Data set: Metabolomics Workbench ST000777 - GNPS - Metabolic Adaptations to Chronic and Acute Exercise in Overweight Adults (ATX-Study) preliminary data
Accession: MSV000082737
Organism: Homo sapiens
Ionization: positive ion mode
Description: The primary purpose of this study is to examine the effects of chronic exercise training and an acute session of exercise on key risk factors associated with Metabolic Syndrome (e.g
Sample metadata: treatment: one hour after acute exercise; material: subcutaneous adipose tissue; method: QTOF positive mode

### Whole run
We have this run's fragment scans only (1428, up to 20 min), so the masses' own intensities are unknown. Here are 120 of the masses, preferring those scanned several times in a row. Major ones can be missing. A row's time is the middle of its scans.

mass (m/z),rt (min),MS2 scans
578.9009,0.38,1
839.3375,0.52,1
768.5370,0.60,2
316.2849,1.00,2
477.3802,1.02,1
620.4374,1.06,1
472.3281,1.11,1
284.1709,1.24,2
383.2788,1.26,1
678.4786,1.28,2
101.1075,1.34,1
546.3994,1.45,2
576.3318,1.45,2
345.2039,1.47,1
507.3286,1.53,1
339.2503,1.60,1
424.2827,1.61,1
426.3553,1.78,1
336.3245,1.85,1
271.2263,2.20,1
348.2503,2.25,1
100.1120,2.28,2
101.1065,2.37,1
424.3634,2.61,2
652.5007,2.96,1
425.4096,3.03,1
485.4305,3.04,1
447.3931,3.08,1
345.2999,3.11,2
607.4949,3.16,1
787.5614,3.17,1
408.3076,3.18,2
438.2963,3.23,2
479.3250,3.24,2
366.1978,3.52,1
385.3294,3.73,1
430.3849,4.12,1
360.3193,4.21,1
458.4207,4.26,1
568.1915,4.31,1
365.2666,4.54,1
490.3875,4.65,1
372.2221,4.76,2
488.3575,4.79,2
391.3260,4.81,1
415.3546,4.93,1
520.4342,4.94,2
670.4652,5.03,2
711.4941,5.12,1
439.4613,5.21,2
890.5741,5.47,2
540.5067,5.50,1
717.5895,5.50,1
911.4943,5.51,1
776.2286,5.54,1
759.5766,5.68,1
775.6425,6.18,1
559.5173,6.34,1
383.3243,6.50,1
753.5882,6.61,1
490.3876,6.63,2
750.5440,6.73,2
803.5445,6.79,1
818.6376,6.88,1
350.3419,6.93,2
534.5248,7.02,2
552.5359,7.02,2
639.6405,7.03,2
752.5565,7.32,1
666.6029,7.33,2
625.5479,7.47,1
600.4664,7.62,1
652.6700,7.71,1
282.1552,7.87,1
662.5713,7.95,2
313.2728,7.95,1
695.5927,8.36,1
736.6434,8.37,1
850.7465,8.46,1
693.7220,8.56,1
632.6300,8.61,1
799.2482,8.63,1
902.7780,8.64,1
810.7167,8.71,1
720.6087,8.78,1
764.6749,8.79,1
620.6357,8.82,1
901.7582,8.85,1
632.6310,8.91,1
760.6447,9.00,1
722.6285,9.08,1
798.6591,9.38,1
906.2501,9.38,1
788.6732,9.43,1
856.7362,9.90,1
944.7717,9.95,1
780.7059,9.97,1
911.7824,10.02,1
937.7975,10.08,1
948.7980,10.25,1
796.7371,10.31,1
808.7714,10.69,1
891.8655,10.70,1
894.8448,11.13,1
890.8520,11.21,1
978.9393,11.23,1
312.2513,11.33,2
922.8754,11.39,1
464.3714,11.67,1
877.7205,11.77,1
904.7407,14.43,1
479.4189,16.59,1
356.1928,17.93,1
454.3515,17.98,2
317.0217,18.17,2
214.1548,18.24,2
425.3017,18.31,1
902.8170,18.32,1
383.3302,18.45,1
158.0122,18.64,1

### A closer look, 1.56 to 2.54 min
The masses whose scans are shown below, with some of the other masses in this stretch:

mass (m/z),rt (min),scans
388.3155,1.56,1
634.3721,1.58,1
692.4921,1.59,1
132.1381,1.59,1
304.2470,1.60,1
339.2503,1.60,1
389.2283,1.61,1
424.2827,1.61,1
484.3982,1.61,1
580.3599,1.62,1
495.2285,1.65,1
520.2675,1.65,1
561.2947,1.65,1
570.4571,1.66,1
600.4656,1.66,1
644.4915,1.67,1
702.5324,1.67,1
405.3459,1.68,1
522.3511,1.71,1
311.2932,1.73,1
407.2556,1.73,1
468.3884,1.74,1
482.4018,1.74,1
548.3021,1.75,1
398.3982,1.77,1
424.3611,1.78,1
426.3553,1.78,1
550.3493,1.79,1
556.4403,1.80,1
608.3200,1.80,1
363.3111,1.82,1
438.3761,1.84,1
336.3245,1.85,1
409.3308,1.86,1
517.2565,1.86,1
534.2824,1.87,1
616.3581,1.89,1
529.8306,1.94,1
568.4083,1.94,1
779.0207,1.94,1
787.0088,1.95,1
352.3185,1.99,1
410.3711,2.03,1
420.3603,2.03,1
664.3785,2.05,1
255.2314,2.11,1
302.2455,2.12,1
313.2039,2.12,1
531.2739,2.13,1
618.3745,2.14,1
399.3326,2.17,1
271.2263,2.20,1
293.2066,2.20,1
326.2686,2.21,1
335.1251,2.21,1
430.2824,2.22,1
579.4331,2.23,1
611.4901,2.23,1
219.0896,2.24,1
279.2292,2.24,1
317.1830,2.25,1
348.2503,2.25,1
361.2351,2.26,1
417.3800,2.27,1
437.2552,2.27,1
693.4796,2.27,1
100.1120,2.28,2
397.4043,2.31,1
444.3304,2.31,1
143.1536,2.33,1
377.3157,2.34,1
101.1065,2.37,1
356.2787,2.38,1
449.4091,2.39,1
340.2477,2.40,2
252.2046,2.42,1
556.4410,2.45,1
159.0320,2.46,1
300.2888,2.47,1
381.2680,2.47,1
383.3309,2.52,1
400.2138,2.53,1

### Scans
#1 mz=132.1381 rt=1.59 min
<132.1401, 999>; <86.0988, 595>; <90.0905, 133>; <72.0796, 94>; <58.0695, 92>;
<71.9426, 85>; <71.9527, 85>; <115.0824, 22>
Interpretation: Precursor loses C3H6 to 90.0905. Small ions: 90.0905 C4H12NO+.

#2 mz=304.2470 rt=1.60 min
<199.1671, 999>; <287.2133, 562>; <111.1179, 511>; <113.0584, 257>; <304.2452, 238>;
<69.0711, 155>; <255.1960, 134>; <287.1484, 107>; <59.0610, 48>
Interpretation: Ion formula probably C16H34NO4+. The call may need more than this one scan.

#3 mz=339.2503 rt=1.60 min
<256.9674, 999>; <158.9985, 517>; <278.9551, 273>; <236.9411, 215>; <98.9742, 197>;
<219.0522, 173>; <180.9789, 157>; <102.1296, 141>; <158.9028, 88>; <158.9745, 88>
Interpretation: Ion formula probably C18H36NaO4+. Some main peaks are unassigned, so the spectrum may be mixed.

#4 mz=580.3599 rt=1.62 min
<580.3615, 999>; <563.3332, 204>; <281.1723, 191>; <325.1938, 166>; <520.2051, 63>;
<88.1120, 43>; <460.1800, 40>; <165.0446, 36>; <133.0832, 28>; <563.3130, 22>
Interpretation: Precursor loses NH3 to 563.3332. Small ions: 88.1120 C5H14N+.

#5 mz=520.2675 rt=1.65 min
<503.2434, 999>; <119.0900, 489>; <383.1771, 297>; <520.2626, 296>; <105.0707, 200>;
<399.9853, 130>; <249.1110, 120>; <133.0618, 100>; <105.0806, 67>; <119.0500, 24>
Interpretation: Candidate ion formulas, none certain: C23H42N3O8S+, score 0.28; C26H43NNaO6S+, score 0.09. Precursor loses NH3 to 503.2434. Small ions: 105.0707 C8H9+.

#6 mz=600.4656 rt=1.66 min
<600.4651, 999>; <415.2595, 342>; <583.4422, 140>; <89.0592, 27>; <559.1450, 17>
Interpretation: The ion is C30H66NO10+. A better scan would help confirm this.

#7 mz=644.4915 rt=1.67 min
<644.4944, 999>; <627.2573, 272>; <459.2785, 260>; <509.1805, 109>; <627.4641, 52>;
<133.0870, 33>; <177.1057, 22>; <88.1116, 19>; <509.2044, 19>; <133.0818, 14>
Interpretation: Ion formula probably C32H70NO11+. The call may need more than this one scan.

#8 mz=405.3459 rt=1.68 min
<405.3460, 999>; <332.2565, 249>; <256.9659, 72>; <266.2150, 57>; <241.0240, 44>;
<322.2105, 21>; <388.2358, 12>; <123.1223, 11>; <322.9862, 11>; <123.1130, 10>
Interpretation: The ion is C25H45N2O2+. A better scan would help confirm this.

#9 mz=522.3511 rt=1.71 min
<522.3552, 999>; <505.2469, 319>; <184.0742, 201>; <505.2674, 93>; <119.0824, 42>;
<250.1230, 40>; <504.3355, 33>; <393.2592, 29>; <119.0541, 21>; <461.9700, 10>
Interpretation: The ion is C26H53NO7P+.

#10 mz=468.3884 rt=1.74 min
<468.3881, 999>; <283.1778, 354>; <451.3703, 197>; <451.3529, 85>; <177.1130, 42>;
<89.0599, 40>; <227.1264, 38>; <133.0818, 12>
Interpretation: Ion formula probably C24H54NO7+. The call may need more than this one scan.

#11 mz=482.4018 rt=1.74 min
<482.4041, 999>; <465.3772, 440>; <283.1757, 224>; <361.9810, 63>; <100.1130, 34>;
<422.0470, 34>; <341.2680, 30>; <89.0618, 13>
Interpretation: Precursor loses NH3 to 465.3772. Small ions: 100.1130 C6H14N+.

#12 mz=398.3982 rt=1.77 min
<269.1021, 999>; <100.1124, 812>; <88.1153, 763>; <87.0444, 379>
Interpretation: Ion formula probably C25H52NO2+.

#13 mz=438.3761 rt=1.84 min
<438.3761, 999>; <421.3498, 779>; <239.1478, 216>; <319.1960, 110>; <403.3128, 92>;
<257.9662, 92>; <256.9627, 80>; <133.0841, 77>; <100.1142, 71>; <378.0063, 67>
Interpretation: The ion is C23H52NO6+. A better scan would help confirm this.

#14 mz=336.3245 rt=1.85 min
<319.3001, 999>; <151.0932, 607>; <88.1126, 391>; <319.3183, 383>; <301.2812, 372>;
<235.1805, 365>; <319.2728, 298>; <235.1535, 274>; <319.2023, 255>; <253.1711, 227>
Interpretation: Precursor loses NH3 to 319.3001. Small ions: 88.1126 C5H14N+.

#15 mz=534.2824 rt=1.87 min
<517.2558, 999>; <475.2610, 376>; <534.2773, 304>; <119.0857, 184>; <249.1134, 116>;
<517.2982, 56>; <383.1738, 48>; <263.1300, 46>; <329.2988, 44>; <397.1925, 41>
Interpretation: Precursor loses NH3 to 517.2558. Small ions: 119.0857 C9H11+.

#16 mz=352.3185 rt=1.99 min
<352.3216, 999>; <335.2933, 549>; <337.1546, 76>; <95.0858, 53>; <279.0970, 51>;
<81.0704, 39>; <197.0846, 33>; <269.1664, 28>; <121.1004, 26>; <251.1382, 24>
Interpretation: Ion formula probably C22H42NO2+.
Assigned peaks:
  m/z 81.0704 C6H9+
  m/z 95.0858 C7H11+
  m/z 121.1004 C9H13+
  m/z 335.2933 C22H39O2+ (loss of NH3)
  m/z 352.3216 C22H42NO2+ (precursor)

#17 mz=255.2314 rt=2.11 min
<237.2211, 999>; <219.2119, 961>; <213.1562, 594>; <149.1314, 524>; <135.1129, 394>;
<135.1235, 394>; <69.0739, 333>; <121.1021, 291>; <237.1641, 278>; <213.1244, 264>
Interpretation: Precursor loses H2O to 237.2211, 2 H2O to 219.2119.

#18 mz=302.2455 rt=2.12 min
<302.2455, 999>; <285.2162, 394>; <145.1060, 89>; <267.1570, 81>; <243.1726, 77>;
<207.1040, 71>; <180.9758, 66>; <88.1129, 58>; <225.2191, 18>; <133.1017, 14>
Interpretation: Precursor loses C3H9N to 243.1726. Small ions: 88.1129 C5H14N+.

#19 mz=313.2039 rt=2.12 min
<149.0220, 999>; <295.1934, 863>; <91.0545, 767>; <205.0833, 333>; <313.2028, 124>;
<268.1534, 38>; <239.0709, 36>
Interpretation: Precursor loses H2O to 295.1934. Small ions: 91.0545 C7H7+.

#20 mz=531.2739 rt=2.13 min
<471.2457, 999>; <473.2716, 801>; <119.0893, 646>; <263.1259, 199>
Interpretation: Ion formula probably C33H39O6+. This ion alone may not settle the call.

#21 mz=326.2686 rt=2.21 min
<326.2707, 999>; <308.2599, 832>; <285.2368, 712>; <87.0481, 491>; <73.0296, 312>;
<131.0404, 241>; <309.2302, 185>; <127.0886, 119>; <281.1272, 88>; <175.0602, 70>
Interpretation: Ion formula probably C19H36NO3+.

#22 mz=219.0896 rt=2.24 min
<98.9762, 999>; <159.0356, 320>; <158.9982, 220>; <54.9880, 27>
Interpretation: Reads as metal adduct ion.

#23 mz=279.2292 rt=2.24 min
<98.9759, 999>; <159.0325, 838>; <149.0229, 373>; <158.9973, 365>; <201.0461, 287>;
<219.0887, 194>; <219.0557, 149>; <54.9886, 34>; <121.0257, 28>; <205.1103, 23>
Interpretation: Ion formula probably C16H32NaO2+. This ion alone may not settle the call. Some main peaks are unassigned, so the spectrum may be mixed.

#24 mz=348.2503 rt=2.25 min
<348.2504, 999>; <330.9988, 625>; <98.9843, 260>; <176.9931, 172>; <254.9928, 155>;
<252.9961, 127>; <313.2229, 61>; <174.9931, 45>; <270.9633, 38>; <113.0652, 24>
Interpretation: Ion formula probably C19H35NNaO3+. This ion alone may not settle the call.

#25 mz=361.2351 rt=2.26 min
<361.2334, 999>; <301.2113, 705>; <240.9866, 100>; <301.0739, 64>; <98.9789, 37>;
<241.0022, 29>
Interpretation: Ion formula probably C20H34NaO4+. This ion alone may not settle the call.

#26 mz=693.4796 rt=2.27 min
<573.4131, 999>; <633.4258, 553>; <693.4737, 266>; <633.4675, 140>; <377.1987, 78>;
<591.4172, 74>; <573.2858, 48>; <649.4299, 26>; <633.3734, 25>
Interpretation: Candidate ion formulas, none certain: C35H70N2O9P+, score 0.11.

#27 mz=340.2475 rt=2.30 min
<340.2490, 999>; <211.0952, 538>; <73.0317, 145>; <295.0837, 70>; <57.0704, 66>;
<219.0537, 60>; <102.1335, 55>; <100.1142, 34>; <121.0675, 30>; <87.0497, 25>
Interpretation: Ion formula probably C19H34NO4+. A better scan would help confirm this.

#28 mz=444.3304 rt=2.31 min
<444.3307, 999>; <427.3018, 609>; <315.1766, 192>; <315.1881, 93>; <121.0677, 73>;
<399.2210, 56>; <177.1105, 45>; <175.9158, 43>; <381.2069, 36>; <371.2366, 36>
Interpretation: The ion is C24H46NO6+. A better scan would help confirm this.

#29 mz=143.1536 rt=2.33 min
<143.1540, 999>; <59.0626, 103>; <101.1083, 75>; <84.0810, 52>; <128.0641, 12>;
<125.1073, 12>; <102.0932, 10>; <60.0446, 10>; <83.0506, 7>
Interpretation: C8H19N2+; most likely C8H18N2 as [M+H]+. No structure assigned.

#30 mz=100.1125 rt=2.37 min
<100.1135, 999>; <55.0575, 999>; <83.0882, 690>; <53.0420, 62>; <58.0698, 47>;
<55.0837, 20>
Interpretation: The ion is C6H14N+.

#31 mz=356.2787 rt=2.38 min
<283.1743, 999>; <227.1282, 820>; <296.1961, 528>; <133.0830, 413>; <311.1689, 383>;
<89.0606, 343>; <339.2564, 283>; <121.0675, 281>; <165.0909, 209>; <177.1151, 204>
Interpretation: The ion is C20H38NO4+.

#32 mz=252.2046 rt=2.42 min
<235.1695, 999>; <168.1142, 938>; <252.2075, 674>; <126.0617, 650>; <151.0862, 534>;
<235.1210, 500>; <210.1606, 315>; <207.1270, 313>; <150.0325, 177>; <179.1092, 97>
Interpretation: Ion formula probably C14H26N3O+.

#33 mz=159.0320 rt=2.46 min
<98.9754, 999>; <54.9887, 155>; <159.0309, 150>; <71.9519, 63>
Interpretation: Reads as inorganic or metal-containing ion.

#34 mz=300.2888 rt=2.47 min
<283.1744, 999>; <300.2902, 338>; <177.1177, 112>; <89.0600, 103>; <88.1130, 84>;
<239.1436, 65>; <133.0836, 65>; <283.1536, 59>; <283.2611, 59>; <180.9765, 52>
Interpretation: Ion formula probably C18H38NO2+. Some main peaks are unassigned, so the spectrum may be mixed.

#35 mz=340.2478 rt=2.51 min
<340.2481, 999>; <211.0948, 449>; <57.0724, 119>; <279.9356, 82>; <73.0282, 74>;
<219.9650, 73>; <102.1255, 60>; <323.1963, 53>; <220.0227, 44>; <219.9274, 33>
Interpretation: Small ions: 73.0282 C3H5O2+.

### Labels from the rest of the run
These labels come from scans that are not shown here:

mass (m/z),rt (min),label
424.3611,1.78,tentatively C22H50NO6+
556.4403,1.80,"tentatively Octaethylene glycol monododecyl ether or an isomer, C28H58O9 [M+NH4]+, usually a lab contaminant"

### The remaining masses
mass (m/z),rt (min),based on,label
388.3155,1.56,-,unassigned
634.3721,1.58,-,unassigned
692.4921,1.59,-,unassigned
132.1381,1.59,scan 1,unassigned
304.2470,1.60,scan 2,tentatively C16H34NO4+
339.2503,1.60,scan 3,tentatively C18H36NaO4+ (the spectrum may be mixed)
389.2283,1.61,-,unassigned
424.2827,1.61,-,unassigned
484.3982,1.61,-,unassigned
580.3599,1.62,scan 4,unassigned
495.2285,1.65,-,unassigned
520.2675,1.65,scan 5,unassigned
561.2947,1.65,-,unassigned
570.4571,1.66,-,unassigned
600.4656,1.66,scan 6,probably C30H66NO10+
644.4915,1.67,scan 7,tentatively C32H70NO11+
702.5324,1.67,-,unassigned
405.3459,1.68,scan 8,probably C25H45N2O2+
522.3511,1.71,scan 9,probably C26H53NO7P+
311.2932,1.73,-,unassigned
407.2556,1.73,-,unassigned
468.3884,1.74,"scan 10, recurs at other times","tentatively C24H54NO7+ (perhaps background, or a peak's tail)"
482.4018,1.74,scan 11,unassigned
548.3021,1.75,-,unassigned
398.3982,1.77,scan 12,tentatively C25H52NO2+
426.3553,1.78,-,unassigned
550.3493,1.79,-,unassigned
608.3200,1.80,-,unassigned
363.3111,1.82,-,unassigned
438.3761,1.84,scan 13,probably C23H52NO6+
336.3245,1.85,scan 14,unassigned
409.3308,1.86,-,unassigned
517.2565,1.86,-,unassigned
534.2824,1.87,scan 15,unassigned
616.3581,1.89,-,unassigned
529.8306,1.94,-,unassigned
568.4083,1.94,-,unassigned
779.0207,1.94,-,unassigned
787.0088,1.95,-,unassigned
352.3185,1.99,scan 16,tentatively C22H42NO2+
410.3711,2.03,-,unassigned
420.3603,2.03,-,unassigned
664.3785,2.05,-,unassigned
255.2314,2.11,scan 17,unassigned
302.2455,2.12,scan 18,unassigned
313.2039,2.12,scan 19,unassigned
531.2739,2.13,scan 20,tentatively C33H39O6+
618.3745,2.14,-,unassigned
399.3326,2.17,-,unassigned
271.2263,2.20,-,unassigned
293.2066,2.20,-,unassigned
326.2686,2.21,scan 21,"tentatively C19H36NO3+, in a PEG-type series, so probably a contaminant"
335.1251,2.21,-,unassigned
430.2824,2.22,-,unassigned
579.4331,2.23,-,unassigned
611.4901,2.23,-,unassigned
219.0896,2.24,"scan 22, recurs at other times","probably a metal adduct ion (perhaps background, or a peak's tail)"
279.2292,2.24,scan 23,tentatively C16H32NaO2+ (the spectrum may be mixed)
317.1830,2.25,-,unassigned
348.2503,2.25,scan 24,tentatively C19H35NNaO3+
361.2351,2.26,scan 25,tentatively C20H34NaO4+
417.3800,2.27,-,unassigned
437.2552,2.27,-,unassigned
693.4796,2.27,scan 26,unassigned
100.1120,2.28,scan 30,probably C6H14N+
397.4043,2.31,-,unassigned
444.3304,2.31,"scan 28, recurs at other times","probably C24H46NO6+ (perhaps background, or a peak's tail)"
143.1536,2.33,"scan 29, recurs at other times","probably C8H18N2 [M+H]+ (perhaps background, or a peak's tail)"
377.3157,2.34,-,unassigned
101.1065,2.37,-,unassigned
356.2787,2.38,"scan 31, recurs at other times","probably C20H38NO4+ (perhaps background, or a peak's tail)"
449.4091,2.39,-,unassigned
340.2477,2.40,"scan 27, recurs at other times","tentatively C19H34NO4+ (perhaps background, or a peak's tail)"
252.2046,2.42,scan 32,tentatively C14H26N3O+
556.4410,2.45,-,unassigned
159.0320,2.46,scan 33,probably an inorganic or metal-containing ion
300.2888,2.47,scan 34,tentatively C18H38NO2+ (the spectrum may be mixed)
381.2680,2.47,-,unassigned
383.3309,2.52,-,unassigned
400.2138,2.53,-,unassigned